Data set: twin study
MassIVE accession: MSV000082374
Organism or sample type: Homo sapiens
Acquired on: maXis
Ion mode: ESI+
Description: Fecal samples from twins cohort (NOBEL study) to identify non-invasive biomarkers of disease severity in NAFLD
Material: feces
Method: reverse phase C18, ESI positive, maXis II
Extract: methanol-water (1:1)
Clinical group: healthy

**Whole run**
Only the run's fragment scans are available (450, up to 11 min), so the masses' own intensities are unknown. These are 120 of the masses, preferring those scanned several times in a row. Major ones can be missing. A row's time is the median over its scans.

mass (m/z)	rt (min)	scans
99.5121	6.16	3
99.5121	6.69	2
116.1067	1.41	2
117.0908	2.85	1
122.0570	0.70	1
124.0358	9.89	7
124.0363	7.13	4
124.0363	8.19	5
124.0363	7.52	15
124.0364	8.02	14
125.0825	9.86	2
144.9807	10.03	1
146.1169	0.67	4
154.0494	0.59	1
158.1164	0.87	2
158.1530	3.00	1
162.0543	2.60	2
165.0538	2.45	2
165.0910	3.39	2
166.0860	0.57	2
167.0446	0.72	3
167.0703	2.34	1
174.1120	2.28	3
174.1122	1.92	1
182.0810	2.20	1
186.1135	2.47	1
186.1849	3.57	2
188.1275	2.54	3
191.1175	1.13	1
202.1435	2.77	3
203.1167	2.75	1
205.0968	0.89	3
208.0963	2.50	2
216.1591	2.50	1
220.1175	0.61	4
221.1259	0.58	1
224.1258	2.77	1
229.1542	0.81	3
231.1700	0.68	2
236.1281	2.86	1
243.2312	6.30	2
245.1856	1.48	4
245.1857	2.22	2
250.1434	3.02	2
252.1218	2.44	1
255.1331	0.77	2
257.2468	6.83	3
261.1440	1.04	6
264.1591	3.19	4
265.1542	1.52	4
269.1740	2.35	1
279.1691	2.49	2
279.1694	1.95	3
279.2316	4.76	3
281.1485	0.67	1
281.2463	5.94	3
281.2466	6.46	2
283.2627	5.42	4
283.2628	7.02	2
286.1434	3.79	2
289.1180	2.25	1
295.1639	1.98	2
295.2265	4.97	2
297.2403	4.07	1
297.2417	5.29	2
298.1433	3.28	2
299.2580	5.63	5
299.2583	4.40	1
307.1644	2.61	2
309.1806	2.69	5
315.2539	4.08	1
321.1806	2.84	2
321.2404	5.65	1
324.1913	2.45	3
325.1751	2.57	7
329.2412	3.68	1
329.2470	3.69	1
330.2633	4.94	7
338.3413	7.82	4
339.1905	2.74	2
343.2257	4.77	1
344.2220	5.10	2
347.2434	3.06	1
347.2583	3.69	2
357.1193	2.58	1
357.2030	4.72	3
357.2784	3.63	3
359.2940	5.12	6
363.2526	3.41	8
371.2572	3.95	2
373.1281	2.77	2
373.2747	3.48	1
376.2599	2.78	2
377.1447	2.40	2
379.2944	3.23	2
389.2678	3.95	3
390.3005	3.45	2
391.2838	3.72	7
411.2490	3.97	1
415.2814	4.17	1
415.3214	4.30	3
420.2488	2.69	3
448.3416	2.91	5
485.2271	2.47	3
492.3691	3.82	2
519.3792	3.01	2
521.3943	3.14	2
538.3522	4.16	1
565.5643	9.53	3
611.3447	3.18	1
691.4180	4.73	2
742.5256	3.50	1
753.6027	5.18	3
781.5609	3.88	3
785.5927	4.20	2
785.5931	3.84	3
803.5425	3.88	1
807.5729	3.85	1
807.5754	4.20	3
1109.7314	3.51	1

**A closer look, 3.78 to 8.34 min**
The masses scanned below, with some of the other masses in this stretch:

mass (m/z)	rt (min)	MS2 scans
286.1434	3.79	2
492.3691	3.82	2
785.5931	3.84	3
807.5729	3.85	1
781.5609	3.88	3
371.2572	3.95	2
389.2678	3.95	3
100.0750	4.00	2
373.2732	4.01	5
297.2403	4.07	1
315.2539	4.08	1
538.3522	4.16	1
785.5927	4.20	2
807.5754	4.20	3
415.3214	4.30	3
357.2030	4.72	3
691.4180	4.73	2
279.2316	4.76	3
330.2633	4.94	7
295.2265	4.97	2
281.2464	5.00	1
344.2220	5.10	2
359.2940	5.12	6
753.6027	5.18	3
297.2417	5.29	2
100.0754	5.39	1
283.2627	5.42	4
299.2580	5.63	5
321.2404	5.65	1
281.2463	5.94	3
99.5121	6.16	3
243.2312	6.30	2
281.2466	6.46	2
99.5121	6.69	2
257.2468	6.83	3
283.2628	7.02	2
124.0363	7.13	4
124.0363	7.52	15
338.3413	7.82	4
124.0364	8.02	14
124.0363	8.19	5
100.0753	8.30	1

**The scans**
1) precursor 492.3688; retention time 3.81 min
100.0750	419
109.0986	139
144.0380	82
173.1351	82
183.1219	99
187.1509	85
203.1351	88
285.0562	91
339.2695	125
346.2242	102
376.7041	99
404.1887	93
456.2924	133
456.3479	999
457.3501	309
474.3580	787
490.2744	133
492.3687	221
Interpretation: Ion C29H50NO5+, likely [M+H]+ of C29H49NO5; structure open.
Assigned peaks: 492.3687: precursor | 474.3580: C29H48NO4+ loss of H2O | 456.3479: C29H46NO3+ loss of 2 H2O | 100.0750: C5H10NO+
Possible structures for C29H49NO5 [M+H]+ (probability): CC(CCC(=O)NCCCCC(=O)O)C1CCC2C3CC(O)C4CC(O)CCC4(C)C3CCC12C (in silico): 10% | COC(=O)C(C)CNC(=O)CCC(C)C1CCC2C3C(O)CC4CC(O)CCC4(C)C3CCC12C: 3% | CCOC(=O)CCNC(=O)CCC(C)C1CCC2C3C(O)CC4CC(O)CCC4(C)C3CCC12C: 3% | something else: 84%

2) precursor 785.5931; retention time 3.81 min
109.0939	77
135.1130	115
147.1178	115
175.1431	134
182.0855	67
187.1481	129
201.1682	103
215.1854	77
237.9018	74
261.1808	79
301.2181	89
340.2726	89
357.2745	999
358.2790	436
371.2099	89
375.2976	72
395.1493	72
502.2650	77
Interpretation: The ion is C48H81O8+. Some main peaks are unassigned, so the spectrum may be mixed.

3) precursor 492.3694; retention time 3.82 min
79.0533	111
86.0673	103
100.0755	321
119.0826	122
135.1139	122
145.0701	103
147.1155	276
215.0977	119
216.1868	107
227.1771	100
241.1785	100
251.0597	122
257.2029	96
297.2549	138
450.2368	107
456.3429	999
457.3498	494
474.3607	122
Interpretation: Ion formula probably C29H50NO5+. Class: Steroids and steroid derivatives.
Assigned peaks: 456.3429: C29H46NO3+ loss of 2 H2O | 297.2549: C22H33+ | 241.1785: C14H25O3+ | 216.1868: C16H24+• | 147.1155: C11H15+ | 100.0755: C5H10NO+ | 79.0533: C6H7+

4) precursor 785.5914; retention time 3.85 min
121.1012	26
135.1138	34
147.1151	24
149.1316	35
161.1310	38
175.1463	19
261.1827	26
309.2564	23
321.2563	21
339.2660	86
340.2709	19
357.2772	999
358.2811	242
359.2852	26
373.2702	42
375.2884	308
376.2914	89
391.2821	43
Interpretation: The ion is C48H81O8+. Class: Steroids and steroid derivatives.
Assigned peaks: 391.2821: C24H39O4+ | 375.2884: C24H39O3+ | 373.2702: C24H37O3+ | 357.2772: C24H37O2+ | 339.2660: C24H35O+

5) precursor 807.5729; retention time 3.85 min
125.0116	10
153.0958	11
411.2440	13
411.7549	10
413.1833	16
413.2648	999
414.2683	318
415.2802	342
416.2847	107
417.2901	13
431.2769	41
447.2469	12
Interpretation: The ion is C48H80NaO8+. Class: Steroids and steroid derivatives.
Possible structures for C24H40O4 [2M+Na]+ (probability): ChenoDeoxyCholic acid, CC(CCC(=O)O)C1CCC2C3C(O)CC4CC(O)CCC4(C)C3CCC12C: 12% | Hyodeoxycholic acid, CC(CCC(=O)O)C1CCC2C3CC(O)C4CC(O)CCC4(C)C3CCC12C: 9% | CC(CCC(=O)O)C1CCC2C3CCC4CC(O)CCC4(C)C3C(O)CC12C: 7% | Isodeoxycholic acid, CC(CCC(=O)O)C1CCC2C3C(O)CC4CCCCC4(C)C3CC(O)C12C: 3% | something else: 69%

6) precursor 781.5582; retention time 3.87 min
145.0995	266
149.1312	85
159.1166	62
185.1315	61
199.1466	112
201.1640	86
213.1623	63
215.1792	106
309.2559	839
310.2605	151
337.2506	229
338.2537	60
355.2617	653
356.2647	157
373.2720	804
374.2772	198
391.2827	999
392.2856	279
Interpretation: The ion is C48H77O8+.
Assigned peaks: 391.2827: C24H39O4+ | 373.2720: C24H37O3+ | 355.2617: C24H35O2+ | 337.2506: C24H33O+ | 309.2559: C23H33+ | 215.1792: C16H23+ | 213.1623: C16H21+ | 201.1640: C15H21+ | 199.1466: C15H19+ | 185.1315: C14H17+ | 159.1166: C12H15+ | 149.1312: C11H17+

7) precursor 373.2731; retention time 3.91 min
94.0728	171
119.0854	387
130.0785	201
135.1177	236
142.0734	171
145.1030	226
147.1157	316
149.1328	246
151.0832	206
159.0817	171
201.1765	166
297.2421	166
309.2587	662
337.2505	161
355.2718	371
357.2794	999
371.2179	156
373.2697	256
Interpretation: The ion is C24H37O3+.

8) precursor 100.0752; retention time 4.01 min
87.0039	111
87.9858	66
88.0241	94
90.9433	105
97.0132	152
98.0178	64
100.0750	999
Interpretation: Ion formula probably C5H10NO+.

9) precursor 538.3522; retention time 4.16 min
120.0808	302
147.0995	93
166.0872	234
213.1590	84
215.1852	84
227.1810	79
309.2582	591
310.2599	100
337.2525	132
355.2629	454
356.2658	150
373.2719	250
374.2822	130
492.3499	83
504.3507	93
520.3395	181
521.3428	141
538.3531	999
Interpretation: Ion C33H48NO5+, likely [M+H]+ of C33H47NO5; structure open.
Assigned peaks: 538.3531: precursor | 520.3395: C33H46NO4+ loss of H2O | 374.2822: C27H36N+ | 373.2719: C24H37O3+ | 355.2629: C24H35O2+ | 337.2525: C24H33O+ | 309.2582: C23H33+ | 120.0808: C8H10N+
Possible structures for C33H47NO5 [M+H]+ (probability): CC(CCC(=O)NC(Cc1ccccc1)C(=O)O)C1CCC2C3CCC4CC(O)CCC4(C)C3CC(=O)C12C (in silico): 20% | something else: 80%

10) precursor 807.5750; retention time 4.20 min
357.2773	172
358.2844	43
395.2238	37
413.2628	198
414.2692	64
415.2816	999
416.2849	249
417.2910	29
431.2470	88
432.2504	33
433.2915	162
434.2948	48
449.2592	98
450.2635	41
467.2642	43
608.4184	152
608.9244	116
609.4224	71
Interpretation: The ion is C48H80NaO8+.
Assigned peaks: 467.2642: C25H39O8+ | 413.2628: C24H38NaO4+

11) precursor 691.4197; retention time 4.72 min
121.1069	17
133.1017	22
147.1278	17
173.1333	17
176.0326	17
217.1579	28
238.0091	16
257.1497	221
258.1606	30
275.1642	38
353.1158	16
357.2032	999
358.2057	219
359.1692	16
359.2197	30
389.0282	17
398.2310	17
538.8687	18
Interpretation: The ion is C40H60NaO8+.
Assigned peaks: 257.1497: C15H22NaO2+

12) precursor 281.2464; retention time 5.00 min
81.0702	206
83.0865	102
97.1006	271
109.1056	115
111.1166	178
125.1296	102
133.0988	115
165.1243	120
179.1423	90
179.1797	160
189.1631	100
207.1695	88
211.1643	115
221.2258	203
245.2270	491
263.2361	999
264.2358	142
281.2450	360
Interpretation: The ion is C18H33O2+.
Assigned peaks: 281.2450: precursor | 263.2361: C18H31O+ loss of H2O | 245.2270: C18H29+ loss of 2 H2O | 221.2258: C16H29+ loss of C2H4O2 | 179.1797: C13H23+ | 179.1423: C12H19O+ | 111.1166: C8H15+ | 97.1006: C7H13+ | 81.0702: C6H9+

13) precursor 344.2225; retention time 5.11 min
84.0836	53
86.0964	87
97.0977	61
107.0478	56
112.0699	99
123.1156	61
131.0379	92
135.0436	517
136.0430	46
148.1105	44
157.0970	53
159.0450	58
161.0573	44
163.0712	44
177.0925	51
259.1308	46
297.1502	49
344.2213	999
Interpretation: The ion is C21H30NO3+.
Assigned peaks: 344.2213: precursor | 259.1308: C16H19O3+ loss of C5H11N | 135.0436: C8H7O2+ | 123.1156: C9H15+ | 107.0478: C7H7O+ | 86.0964: C5H12N+

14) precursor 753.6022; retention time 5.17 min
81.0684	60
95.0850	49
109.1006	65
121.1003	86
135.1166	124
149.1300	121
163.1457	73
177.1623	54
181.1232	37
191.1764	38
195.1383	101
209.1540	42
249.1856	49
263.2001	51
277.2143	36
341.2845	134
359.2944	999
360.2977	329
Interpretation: The ion is C48H81O6+.
Assigned peaks: 359.2944: C24H39O2+ | 341.2845: C24H37O+ | 263.2001: C17H27O2+ | 249.1856: C16H25O2+ | 209.1540: C13H21O2+ | 195.1383: C12H19O2+ | 177.1623: C13H21+ | 135.1166: C10H15+ | 121.1003: C9H13+ | 109.1006: C8H13+ | 95.0850: C7H11+

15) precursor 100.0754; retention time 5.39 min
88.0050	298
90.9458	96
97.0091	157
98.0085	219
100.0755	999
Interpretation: Ion formula probably C5H10NO+.

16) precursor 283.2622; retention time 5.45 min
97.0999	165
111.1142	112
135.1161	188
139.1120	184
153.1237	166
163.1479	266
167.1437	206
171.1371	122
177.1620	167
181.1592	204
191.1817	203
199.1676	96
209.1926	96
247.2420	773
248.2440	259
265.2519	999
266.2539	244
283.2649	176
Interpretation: The ion is C18H35O2+.
Assigned peaks: 283.2649: precursor | 265.2519: C18H33O+ loss of H2O | 247.2420: C18H31+ loss of 2 H2O | 199.1676: C12H23O2+ loss of C6H12 | 181.1592: C12H21O+ | 171.1371: C10H19O2+ | 139.1120: C9H15O+ | 135.1161: C10H15+ | 97.0999: C7H13+

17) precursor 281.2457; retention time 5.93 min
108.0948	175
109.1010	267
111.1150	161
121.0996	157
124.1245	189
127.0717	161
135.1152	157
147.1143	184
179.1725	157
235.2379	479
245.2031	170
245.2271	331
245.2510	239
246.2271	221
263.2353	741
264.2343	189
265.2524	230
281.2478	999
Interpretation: Ion formula probably C18H33O2+.

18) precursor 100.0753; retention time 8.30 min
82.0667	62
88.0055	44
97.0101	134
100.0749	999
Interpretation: Ion formula probably C5H10NO+.

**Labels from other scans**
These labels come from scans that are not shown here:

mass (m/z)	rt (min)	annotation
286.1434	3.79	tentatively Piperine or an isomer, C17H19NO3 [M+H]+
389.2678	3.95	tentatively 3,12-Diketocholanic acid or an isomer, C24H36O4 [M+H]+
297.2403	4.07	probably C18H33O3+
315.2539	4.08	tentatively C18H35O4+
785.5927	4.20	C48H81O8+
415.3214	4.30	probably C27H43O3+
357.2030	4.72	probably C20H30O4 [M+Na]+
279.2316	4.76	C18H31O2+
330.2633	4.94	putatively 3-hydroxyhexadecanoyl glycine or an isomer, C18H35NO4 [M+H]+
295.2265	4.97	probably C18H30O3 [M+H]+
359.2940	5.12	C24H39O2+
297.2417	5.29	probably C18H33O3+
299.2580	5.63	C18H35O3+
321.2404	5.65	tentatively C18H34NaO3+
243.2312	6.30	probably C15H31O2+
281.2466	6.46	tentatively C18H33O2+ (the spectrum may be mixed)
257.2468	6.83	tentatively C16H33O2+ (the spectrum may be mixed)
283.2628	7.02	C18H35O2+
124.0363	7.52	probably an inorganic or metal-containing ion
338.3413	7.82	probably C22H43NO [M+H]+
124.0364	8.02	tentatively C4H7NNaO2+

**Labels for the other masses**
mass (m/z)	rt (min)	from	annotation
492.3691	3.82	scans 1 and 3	probably C29H49NO5 [M+H]+
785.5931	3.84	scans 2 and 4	probably C48H81O8+ (the spectrum may be mixed)
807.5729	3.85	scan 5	C48H80NaO8+
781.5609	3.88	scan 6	C48H77O8+
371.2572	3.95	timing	probably [M+H-H2O]+ of the molecule that gives 389.2678 (tentatively 3,12-Diketocholanic acid or an isomer)
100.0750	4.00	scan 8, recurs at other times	tentatively C5H10NO+ (perhaps background, or a peak's tail)
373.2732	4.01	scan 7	probably C24H37O3+
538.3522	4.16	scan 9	probably C33H47NO5 [M+H]+
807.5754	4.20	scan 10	C48H80NaO8+
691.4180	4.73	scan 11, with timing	probably [2M+Na]+ of the molecule that gives 357.2030 (C20H30O4)
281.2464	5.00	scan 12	C18H33O2+
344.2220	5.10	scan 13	C21H30NO3+
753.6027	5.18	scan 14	C48H81O6+
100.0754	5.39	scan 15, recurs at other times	tentatively C5H10NO+ (perhaps background, or a peak's tail)
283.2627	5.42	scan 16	C18H35O2+
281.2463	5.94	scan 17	tentatively C18H33O2+
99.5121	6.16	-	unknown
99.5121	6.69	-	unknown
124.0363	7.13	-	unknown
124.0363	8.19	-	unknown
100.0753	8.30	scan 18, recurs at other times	tentatively C5H10NO+ (perhaps background, or a peak's tail)

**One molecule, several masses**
- At 3.95 min, 2 masses probably come from one molecule, tentatively 3,12-Diketocholanic acid or an isomer (C24H36O4): 389.2678 [M+H]+ and 371.2572 [M+H-H2O]+.
- At 4.72 min, 2 masses probably come from one molecule, C20H30O4: 357.2030 [M+Na]+ and 691.4180 [2M+Na]+.